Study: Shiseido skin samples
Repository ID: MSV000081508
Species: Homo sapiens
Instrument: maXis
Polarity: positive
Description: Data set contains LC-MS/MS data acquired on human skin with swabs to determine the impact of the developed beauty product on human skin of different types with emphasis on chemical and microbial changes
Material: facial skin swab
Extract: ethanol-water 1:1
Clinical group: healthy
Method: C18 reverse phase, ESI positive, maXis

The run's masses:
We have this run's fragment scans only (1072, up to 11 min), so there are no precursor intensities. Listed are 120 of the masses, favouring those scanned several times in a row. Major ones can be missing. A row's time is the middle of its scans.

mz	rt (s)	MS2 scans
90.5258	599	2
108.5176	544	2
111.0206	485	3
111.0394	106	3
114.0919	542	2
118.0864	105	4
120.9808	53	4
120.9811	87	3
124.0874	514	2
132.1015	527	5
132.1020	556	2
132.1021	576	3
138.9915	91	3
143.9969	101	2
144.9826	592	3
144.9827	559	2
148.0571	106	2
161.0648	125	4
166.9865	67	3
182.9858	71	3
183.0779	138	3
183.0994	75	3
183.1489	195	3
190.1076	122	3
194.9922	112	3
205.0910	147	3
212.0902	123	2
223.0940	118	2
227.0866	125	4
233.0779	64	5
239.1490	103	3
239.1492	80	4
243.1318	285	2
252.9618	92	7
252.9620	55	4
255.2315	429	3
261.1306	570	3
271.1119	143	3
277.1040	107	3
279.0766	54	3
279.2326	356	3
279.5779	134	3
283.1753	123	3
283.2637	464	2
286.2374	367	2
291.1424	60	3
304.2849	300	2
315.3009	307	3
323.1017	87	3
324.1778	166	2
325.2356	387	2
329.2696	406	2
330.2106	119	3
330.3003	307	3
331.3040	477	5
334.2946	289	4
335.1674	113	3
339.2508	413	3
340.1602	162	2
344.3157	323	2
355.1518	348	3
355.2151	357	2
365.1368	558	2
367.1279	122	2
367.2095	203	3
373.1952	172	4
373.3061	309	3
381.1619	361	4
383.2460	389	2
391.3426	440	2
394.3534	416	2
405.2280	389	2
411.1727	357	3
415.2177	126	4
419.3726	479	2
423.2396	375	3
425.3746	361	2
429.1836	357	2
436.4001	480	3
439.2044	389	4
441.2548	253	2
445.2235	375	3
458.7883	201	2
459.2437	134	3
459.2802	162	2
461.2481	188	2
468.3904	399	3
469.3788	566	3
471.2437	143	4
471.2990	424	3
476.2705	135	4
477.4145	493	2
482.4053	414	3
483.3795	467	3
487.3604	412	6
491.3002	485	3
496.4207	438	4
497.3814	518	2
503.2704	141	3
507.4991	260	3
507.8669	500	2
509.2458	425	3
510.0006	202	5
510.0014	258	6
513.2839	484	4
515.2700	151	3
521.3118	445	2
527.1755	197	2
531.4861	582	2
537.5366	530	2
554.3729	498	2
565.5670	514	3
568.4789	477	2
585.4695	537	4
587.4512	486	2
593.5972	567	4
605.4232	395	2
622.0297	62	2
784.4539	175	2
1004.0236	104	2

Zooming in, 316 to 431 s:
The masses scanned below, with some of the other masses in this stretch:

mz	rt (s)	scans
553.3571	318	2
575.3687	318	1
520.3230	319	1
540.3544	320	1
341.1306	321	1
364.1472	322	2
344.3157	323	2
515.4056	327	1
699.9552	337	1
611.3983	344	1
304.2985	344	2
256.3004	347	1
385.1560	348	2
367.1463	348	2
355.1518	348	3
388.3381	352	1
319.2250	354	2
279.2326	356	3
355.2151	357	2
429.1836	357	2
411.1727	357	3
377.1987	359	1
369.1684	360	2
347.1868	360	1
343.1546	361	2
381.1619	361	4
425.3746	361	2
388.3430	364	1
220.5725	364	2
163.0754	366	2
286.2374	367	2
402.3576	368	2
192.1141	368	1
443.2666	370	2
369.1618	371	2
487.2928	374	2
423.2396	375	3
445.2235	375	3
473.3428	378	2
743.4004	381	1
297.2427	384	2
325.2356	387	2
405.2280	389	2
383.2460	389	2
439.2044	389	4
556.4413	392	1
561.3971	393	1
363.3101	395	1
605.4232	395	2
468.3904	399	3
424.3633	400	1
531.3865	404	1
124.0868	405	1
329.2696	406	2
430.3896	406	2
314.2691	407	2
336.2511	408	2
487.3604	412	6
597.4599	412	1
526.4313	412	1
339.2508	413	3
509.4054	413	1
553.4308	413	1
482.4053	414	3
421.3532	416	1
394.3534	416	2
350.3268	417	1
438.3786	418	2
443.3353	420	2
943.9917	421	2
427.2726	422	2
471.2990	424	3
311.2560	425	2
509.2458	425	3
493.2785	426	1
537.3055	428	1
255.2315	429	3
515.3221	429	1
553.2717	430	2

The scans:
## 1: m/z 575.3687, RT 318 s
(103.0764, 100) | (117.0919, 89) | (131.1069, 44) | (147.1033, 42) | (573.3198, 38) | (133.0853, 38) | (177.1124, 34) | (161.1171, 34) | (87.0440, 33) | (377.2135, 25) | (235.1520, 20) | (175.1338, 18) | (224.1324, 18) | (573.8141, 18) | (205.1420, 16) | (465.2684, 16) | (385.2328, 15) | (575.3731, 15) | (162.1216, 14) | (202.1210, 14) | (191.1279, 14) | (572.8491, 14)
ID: By mass alone: 87.0440 C4H7O2+. No formula scored well. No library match.

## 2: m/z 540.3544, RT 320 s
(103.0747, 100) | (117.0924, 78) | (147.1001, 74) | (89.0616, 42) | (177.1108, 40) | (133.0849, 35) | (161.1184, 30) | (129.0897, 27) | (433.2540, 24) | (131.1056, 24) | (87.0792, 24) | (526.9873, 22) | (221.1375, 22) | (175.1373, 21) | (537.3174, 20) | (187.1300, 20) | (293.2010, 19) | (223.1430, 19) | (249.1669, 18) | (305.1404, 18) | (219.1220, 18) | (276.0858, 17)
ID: By mass alone: 89.0616 C4H9O2+. Possible markers: 89.0616 (polyethylene glycol unit). No formula scored well. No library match.

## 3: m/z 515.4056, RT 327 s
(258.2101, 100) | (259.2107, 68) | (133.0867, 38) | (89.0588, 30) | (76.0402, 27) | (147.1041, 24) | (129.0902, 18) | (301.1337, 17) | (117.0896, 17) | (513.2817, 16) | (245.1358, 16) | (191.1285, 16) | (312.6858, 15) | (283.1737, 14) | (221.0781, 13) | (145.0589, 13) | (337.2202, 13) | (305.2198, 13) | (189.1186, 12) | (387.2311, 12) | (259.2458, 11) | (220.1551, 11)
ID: The ion is C28H55N2O6+. A better scan would help confirm this.
Fragment ions:
76.0402: C2H6NO2+
117.0896: C6H13O2+
129.0902: C7H13O2+
191.1285: C9H19O4+
220.1551: C10H22NO4+
221.0781: C7H13N2O6+
245.1358: C12H21O5+

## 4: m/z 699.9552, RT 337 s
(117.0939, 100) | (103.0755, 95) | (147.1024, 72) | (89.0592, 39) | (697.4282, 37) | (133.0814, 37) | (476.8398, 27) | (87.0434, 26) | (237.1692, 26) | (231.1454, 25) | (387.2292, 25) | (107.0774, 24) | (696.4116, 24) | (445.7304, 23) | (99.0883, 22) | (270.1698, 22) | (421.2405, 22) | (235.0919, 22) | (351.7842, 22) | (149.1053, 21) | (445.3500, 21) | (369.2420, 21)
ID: By mass alone: 89.0592 C4H9O2+, 87.0434 C4H7O2+. Possible markers: 89.0592 (polyethylene glycol unit). No formula scored well. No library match.

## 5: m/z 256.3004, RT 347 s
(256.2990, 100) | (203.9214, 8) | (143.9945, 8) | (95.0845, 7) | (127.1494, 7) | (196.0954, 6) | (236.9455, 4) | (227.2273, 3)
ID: Tentative composition C17H38N+. May be an in-source fragment.

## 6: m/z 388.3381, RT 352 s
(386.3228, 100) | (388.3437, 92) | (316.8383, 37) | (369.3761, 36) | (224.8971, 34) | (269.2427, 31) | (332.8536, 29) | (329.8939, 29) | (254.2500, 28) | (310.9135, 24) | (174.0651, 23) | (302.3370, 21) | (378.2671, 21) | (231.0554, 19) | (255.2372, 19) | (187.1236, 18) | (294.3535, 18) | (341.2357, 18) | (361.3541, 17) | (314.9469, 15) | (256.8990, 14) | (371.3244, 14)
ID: Tentative composition C22H46NO4+. A better scan would help confirm this. Some main peaks are unassigned, so the spectrum may be mixed.

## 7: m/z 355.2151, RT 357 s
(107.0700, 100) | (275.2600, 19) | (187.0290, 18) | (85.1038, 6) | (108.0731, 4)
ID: Likely 2-(2-dodecoxyethoxy)ethyl hydrogen sulfate, CCCCCCCCCCCCOCCOCCOS(=O)(=O)O or a close isomer (C16H34O6S, [M+H]+).
Fragment ions:
107.0700: C4H11O3+
187.0290: C4H11O6S+
275.2600: C16H35O3+ loss of SO3

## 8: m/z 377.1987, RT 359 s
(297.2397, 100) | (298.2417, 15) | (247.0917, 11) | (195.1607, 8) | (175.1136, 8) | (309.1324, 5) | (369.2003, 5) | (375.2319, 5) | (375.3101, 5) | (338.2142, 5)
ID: Elutes with scan 7, and the two masses fit one molecule, C16H34O6S, as [M+H]+ there and [M+Na]+ here. [M+Na]+ of C16H34O6S; a weak lead is 2-(2-dodecoxyethoxy)ethyl hydrogen sulfate, CCCCCCCCCCCCOCCOCCOS(=O)(=O)O or something close to it.
Fragment ions:
297.2397: C16H34NaO3+ loss of SO3

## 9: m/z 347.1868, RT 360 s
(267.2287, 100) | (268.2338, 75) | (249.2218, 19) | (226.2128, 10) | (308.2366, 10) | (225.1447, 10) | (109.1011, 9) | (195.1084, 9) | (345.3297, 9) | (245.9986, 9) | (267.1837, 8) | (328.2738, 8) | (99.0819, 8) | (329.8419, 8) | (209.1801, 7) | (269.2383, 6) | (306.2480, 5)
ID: Tentative composition C18H28NaO5+. This ion alone may not settle the call. Some main peaks are unassigned, so the spectrum may be mixed.

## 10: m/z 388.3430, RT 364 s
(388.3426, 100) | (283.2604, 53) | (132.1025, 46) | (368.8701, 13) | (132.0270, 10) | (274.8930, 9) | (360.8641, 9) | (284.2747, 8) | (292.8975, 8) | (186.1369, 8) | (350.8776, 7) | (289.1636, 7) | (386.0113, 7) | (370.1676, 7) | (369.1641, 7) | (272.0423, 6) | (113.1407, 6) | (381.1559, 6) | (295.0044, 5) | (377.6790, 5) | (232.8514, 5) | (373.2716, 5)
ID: Tentative composition C22H46NO4+. A better scan would help confirm this.

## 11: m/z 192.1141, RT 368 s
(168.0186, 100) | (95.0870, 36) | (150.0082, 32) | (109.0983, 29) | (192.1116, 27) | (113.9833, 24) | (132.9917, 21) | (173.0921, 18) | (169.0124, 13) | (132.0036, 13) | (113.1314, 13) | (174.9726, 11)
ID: By mass alone: 113.1314 C8H17+, 95.0870 C7H11+. No formula scored well. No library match.

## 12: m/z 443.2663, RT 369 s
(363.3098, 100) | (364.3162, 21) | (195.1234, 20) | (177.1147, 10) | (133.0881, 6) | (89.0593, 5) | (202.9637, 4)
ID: [M+H]+ of C20H42O8S; a weak lead is CCCCCCCCCCCCOCCOCCOCCOCCOS(=O)(=O)O or something close to it. A better scan would help confirm this.
Fragment ions:
89.0593: C4H9O2+
195.1234: C8H19O5+
363.3098: C20H43O5+ loss of SO3

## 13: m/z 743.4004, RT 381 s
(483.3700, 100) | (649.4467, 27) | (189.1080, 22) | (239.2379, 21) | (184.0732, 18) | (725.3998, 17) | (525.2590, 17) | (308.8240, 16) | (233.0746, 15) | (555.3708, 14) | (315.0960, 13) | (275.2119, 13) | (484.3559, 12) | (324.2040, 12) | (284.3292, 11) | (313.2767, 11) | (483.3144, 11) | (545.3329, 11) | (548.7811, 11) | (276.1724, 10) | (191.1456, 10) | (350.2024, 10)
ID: A weak lead: PI 25:1;O2, C34H63O15P, [M+H]+. A better scan would help confirm this.
Fragment ions:
239.2379: C16H31O+
313.2767: C19H37O3+
483.3144: C23H47O10+
545.3329: C28H49O10+

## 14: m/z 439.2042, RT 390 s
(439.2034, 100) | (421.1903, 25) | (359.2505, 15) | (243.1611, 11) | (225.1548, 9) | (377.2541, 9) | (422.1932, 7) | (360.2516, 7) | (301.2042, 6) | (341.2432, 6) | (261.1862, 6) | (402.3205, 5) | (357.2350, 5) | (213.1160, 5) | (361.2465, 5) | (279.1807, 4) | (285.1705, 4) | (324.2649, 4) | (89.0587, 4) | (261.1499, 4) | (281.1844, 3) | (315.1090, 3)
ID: Neutral losses: H2O to 421.1903, SO3 to 359.2505. By mass alone: 89.0587 C4H9O2+. Candidate ion formulas, none certain: C25H31N2O3S+ 0.18. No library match.

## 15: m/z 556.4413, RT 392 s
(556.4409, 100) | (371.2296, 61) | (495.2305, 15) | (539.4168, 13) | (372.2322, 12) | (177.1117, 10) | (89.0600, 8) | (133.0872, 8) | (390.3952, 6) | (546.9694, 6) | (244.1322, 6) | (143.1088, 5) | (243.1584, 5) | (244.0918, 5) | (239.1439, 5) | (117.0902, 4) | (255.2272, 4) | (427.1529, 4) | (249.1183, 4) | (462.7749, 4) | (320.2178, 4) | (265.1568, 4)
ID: C28H62NO9+; most likely C28H58O9 as [M+NH4]+. No structure assigned.
Possible structures for C28H58O9 [M+NH4]+ (probability):
0.47 Octaethylene glycol monododecyl ether, CCCCCCCCCCCCOCCOCCOCCOCCOCCOCCOCCOCCO
0.04 CCCCCCOCCOCCOCCOCCOCCOCCOCCOCCOCCCCCC
0.03 CC(C)CC(C)CC(CC(C)C)OCCOCCOCCOCCOCCOCCOCCOCCO
0.46 other
Fragment ions:
89.0600: C4H9O2+
117.0902: C6H13O2+
133.0872: C6H13O3+
177.1117: C8H17O4+
239.1439: C17H19O+
243.1584: C13H23O4+
371.2296: C16H35O9+
539.4168: C28H59O9+ loss of NH3
556.4409: C28H62NO9+ precursor

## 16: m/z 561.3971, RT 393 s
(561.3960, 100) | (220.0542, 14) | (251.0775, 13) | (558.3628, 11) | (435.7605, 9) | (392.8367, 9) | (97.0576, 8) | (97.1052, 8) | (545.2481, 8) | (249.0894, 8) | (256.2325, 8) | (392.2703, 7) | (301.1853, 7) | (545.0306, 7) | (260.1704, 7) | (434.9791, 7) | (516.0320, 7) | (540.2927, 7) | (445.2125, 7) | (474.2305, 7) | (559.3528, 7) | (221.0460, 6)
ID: Comes out with scan 15, and the two masses fit one molecule, C28H58O9, as [M+NH4]+ there and [M+Na]+ here. That would make the ion C28H58NaO9+.

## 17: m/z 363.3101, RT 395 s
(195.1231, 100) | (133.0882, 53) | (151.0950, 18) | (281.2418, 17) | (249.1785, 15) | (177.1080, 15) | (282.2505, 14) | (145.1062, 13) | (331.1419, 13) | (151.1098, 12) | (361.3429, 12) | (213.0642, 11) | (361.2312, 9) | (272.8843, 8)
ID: [M+H]+ of C20H42O5; a weak lead is 3,6,9,12-Tetraoxatetracosan-1-ol, CCCCCCCCCCCCOCCOCCOCCOCCO or something close to it. Some main peaks are unassigned, so the spectrum may be mixed.

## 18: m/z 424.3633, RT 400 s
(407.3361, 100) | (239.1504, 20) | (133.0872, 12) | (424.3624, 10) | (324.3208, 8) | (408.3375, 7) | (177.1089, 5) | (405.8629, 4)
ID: Likely Laureth-5, CCCCCCCCCCCCOCCOCCOCCOCCOCCO or a close isomer (C22H46O6, [M+NH4]+).
Fragment ions:
239.1504: C10H23O6+
407.3361: C22H47O6+ loss of NH3
424.3624: C22H50NO6+ precursor

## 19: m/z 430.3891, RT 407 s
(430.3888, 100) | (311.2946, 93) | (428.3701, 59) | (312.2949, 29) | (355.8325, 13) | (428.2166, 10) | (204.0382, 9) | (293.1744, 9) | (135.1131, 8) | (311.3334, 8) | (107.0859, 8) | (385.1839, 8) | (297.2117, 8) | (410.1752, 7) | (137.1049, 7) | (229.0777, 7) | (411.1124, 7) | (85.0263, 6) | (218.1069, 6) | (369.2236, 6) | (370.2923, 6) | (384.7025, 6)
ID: Tentative composition C25H52NO4+. A better scan would help confirm this.

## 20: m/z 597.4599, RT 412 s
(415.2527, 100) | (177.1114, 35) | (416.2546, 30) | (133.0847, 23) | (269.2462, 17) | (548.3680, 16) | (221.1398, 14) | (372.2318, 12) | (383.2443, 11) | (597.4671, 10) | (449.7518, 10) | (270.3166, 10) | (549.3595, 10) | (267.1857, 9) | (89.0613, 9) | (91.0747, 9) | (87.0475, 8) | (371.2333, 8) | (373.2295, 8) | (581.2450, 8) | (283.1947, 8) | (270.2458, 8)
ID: Tentative composition C31H65O10+.
Possible structures for C31H64O10 [M+H]+ (probability):
0.21 CCCCCCCCCCCCCOCCOCCOCCOCCOCCOCCOCCOCCOCCO
0.16 CCCCCCCC(CCCCC)OCCOCCOCCOCCOCCOCCOCCOCCOCCO
0.63 other
Fragment ions:
89.0613: C4H9O2+
91.0747: C4H11O2+
133.0847: C6H13O3+
177.1114: C8H17O4+
221.1398: C10H21O5+
269.2462: C17H33O2+
415.2527: C18H39O10+

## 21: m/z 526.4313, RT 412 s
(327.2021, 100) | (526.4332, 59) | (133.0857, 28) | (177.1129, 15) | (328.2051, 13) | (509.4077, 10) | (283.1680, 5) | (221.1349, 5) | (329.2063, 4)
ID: C27H60NO8+; most likely C27H56O8 as [M+NH4]+. No structure assigned.
Fragment ions:
327.2021: C14H31O8+
509.4077: C27H57O8+ loss of NH3
526.4332: C27H60NO8+ precursor

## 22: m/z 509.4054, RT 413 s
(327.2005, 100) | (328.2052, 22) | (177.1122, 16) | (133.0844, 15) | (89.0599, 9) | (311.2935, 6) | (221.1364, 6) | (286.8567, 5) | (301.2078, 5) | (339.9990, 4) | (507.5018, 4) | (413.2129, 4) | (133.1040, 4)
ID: Appears at about the same time as scan 21, and the two masses fit one molecule, C27H56O8, as [M+NH4]+ there and [M+H]+ here. So this ion is probably C27H57O8+.
Fragment ions:
327.2005: C14H31O8+

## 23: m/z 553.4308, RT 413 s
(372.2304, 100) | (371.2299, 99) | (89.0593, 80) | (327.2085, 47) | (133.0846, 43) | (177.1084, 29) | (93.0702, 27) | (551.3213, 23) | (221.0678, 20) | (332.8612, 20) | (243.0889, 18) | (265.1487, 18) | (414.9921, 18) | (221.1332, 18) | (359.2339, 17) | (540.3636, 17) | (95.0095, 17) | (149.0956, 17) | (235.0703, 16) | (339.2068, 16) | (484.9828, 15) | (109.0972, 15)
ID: Tentative composition C29H61O9+. This ion alone may not settle the call. Some main peaks are unassigned, so the spectrum may be mixed.

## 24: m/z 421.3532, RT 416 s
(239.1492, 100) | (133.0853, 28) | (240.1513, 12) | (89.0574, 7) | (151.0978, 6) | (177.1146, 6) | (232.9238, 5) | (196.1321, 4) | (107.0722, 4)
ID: C23H49O6+; most likely C23H48O6 as [M+H]+. No structure assigned. A better scan would help confirm this.
Possible structures for C23H48O6 [M+H]+ (probability):
0.41 2-[2-[2-[2-(2-tridecoxyethoxy)ethoxy]ethoxy]ethoxy]ethanol, CCCCCCCCCCCCCOCCOCCOCCOCCOCCO
0.03 CC(C)CC(C)CC(C)CC(C)COCCOCCOCCOCCOCCO
0.03 CC(C)CC(C)CCCC(C)CCOCCOCCOCCOCCOCCO
0.53 other
Fragment ions:
107.0722: C4H11O3+
151.0978: C6H15O4+
239.1492: C10H23O6+

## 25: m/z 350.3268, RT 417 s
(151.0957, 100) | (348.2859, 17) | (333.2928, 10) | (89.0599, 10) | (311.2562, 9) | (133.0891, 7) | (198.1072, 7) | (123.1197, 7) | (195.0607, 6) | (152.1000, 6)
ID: [M+NH4]+ of C19H40O4; a weak lead is 2-[2-(2-tridecoxyethoxy)ethoxy]ethanol, CCCCCCCCCCCCCOCCOCCOCCO or something close to it. A better scan would help confirm this.
Fragment ions:
151.0957: C6H15O4+

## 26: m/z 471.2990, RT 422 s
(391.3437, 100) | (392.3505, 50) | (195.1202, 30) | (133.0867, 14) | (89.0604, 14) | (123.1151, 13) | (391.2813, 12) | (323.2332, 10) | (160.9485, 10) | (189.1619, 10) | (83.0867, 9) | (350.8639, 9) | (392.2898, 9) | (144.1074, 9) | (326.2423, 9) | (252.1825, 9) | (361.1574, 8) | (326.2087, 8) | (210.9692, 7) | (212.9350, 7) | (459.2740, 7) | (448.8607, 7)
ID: [M+H]+ of C22H46O8S; a weak lead is CCCCCCCCCCCCCCOCCOCCOCCOCCOS(=O)(=O)O or something close to it. Likely class: Organic sulfuric acids and derivatives. A better scan would help confirm this.
Fragment ions:
83.0867: C6H11+
89.0604: C4H9O2+
123.1151: C9H15+
133.0867: C6H13O3+
189.1619: C14H21+
195.1202: C12H19S+
391.3437: C22H47O5+ loss of SO3

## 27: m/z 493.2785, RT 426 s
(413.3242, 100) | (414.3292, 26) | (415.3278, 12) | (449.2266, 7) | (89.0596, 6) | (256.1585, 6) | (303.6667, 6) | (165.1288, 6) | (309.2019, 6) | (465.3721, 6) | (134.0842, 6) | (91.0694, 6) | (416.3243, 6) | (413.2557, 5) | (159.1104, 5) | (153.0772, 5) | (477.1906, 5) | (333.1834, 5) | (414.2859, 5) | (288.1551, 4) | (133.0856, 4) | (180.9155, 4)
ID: Comes out with scan 26, and together they fit one molecule, C22H46O8S, as [M+H]+ there and [M+Na]+ here. So this ion is probably C22H46NaO8S+.
Fragment ions:
89.0596: C4H9O2+
133.0856: C6H13O3+
153.0772: C5H13O5+
165.1288: C11H17O+
413.3242: C22H46NaO5+ loss of SO3

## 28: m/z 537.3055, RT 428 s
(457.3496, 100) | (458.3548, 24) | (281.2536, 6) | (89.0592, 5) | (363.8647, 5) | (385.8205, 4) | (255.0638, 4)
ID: [M+Na]+ of C24H50O9S; a weak lead is CCCCCCCCCCCCCCOCCOCCOCCOCCOCCOS(=O)(=O)O or something close to it. A better scan would help confirm this.
Fragment ions:
89.0592: C4H9O2+
457.3496: C24H50NaO6+ loss of SO3

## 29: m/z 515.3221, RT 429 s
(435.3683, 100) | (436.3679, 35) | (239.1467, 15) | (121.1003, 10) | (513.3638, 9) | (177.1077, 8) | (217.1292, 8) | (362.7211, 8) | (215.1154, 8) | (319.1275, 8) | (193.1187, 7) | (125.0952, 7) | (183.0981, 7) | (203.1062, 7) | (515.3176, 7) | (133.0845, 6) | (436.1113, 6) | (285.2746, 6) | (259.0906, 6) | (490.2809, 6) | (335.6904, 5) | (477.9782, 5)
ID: Comes out with scan 28, and the two masses fit one molecule, C24H50O9S, as [M+Na]+ there and [M+H]+ here. [M+H]+ of C24H50O9S; a weak lead is CCCCCCCCCCCCCCOCCOCCOCCOCCOCCOS(=O)(=O)O or something close to it. A better scan would help confirm this.
Fragment ions:
121.1003: C9H13+
125.0952: C8H13O+
133.0845: C6H13O3+
203.1062: C13H15O2+
435.3683: C24H51O6+ loss of SO3

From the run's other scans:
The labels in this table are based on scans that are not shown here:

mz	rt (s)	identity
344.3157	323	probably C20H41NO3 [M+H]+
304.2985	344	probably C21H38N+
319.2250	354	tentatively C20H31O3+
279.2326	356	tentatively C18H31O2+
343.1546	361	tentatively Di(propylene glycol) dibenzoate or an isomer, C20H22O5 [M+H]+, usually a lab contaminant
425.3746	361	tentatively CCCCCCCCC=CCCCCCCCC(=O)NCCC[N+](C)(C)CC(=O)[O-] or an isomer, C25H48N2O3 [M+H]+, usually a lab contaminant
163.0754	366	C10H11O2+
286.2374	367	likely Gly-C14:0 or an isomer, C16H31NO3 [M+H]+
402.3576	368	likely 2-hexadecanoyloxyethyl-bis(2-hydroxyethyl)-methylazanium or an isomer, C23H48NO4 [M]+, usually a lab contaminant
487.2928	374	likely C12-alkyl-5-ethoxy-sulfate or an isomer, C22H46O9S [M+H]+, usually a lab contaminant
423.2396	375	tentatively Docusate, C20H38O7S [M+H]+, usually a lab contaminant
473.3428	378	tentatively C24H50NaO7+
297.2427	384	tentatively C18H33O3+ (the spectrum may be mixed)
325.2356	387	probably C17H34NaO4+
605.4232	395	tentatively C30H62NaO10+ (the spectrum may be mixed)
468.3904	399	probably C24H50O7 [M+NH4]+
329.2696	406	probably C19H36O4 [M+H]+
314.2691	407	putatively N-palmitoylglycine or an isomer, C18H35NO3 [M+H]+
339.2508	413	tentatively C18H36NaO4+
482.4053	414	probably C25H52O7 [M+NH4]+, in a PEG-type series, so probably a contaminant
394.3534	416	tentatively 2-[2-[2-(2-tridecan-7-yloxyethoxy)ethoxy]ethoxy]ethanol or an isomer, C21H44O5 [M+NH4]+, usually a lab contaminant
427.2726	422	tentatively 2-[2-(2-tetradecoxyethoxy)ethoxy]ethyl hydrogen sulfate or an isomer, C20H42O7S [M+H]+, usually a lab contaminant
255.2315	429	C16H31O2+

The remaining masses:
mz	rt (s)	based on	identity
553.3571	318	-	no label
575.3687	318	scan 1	no label
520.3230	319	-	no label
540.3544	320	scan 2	no label
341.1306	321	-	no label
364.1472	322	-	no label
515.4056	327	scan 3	probably C28H55N2O6+
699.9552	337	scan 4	no label
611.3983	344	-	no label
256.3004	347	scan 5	tentatively C17H38N+
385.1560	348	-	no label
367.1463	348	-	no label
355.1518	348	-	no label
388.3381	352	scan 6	tentatively C22H46NO4+ (the spectrum may be mixed)
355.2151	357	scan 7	likely 2-(2-dodecoxyethoxy)ethyl hydrogen sulfate or an isomer, C16H34O6S [M+H]+, usually a lab contaminant
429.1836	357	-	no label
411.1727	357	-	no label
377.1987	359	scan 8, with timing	probably [M+Na]+ of the molecule that gives 355.2151 (likely 2-(2-dodecoxyethoxy)ethyl hydrogen sulfate or an isomer), usually a lab contaminant
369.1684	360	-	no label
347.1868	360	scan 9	tentatively C18H28NaO5+ (the spectrum may be mixed)
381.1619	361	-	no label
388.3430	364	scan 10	tentatively C22H46NO4+
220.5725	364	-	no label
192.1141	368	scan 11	no label
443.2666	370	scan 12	tentatively CCCCCCCCCCCCOCCOCCOCCOCCOS(=O)(=O)O or an isomer, C20H42O8S [M+H]+, usually a lab contaminant
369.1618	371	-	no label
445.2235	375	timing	probably [M+Na]+ of the molecule that gives 423.2396 (tentatively Docusate), usually a lab contaminant
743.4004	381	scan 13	tentatively PI 25:1;O2, C34H63O15P [M+H]+
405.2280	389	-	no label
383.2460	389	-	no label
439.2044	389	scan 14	no label
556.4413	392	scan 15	probably C28H58O9 [M+NH4]+
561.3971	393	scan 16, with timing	probably [M+Na]+ of the molecule that gives 556.4413 (C28H58O9)
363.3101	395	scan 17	tentatively 3,6,9,12-Tetraoxatetracosan-1-ol or an isomer, C20H42O5 [M+H]+ (the spectrum may be mixed), usually a lab contaminant
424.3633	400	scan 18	likely Laureth-5 or an isomer, C22H46O6 [M+NH4]+, usually a lab contaminant
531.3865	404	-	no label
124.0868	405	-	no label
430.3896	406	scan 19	tentatively C25H52NO4+
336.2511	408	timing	probably [M+Na]+ of the molecule that gives 314.2691 (putatively N-palmitoylglycine or an isomer)
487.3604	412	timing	probably [M+Na]+ of the molecule that gives 482.4053 (C25H52O7), in a PEG-type series, so probably a contaminant
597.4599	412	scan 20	tentatively C31H65O10+, in a PEG-type series, so probably a contaminant
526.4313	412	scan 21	probably C27H56O8 [M+NH4]+, in a PEG-type series, so probably a contaminant
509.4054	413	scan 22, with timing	probably [M+H]+ of the molecule that gives 526.4313 (C27H56O8), in a PEG-type series, so probably a contaminant
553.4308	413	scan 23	tentatively C29H61O9+ (the spectrum may be mixed), in a PEG-type series, so probably a contaminant
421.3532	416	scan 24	probably C23H48O6 [M+H]+, in a PEG-type series, so probably a contaminant
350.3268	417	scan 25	tentatively 2-[2-(2-tridecoxyethoxy)ethoxy]ethanol or an isomer, C19H40O4 [M+NH4]+, usually a lab contaminant
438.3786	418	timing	probably [M+NH4]+ of the molecule that gives 421.3532 (C23H48O6), in a PEG-type series, so probably a contaminant
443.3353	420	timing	probably [M+Na]+ of the molecule that gives 421.3532 (C23H48O6), in a PEG-type series, so probably a contaminant
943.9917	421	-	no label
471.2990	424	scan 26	tentatively CCCCCCCCCCCCCCOCCOCCOCCOCCOS(=O)(=O)O or an isomer, C22H46O8S [M+H]+, usually a lab contaminant
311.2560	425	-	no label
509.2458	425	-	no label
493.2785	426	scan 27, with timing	probably [M+Na]+ of the molecule that gives 471.2990 (tentatively CCCCCCCCCCCCCCOCCOCCOCCOCCOS(=O)(=O)O or an isomer), usually a lab contaminant
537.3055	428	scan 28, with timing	probably [M+Na]+ of the molecule that gives 515.3221 (tentatively CCCCCCCCCCCCCCOCCOCCOCCOCCOCCOS(=O)(=O)O or an isomer), usually a lab contaminant
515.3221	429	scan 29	tentatively CCCCCCCCCCCCCCOCCOCCOCCOCCOCCOS(=O)(=O)O or an isomer, C24H50O9S [M+H]+, usually a lab contaminant
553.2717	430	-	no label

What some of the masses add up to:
- At 357 s, 2 masses probably come from one molecule, likely 2-(2-dodecoxyethoxy)ethyl hydrogen sulfate or an isomer (C16H34O6S), usually a lab contaminant: 355.2151 [M+H]+ and 377.1987 [M+Na]+.
- At 375 s, 2 masses probably come from one molecule, tentatively Docusate (C20H38O7S), usually a lab contaminant: 423.2396 [M+H]+ and 445.2235 [M+Na]+.
- At 392 s, 2 masses probably come from one molecule, C28H58O9: 556.4413 [M+NH4]+ and 561.3971 [M+Na]+.
- At 407 s, 2 masses probably come from one molecule, putatively N-palmitoylglycine or an isomer (C18H35NO3): 314.2691 [M+H]+ and 336.2511 [M+Na]+.
- At 412 s, 2 masses probably come from one molecule, C27H56O8, in a PEG-type series, so probably a contaminant: 526.4313 [M+NH4]+ and 509.4054 [M+H]+.
- At 414 s, 2 masses probably come from one molecule, C25H52O7, in a PEG-type series, so probably a contaminant: 482.4053 [M+NH4]+ and 487.3604 [M+Na]+.
- At 416 s, 3 masses probably come from one molecule, C23H48O6, in a PEG-type series, so probably a contaminant: 421.3532 [M+H]+, 443.3353 [M+Na]+ and 438.3786 [M+NH4]+.
- At 424 s, 2 masses probably come from one molecule, tentatively CCCCCCCCCCCCCCOCCOCCOCCOCCOS(=O)(=O)O or an isomer (C22H46O8S), usually a lab contaminant: 471.2990 [M+H]+ and 493.2785 [M+Na]+.
- At 429 s, 2 masses probably come from one molecule, tentatively CCCCCCCCCCCCCCOCCOCCOCCOCCOCCOS(=O)(=O)O or an isomer (C24H50O9S), usually a lab contaminant: 515.3221 [M+H]+ and 537.3055 [M+Na]+.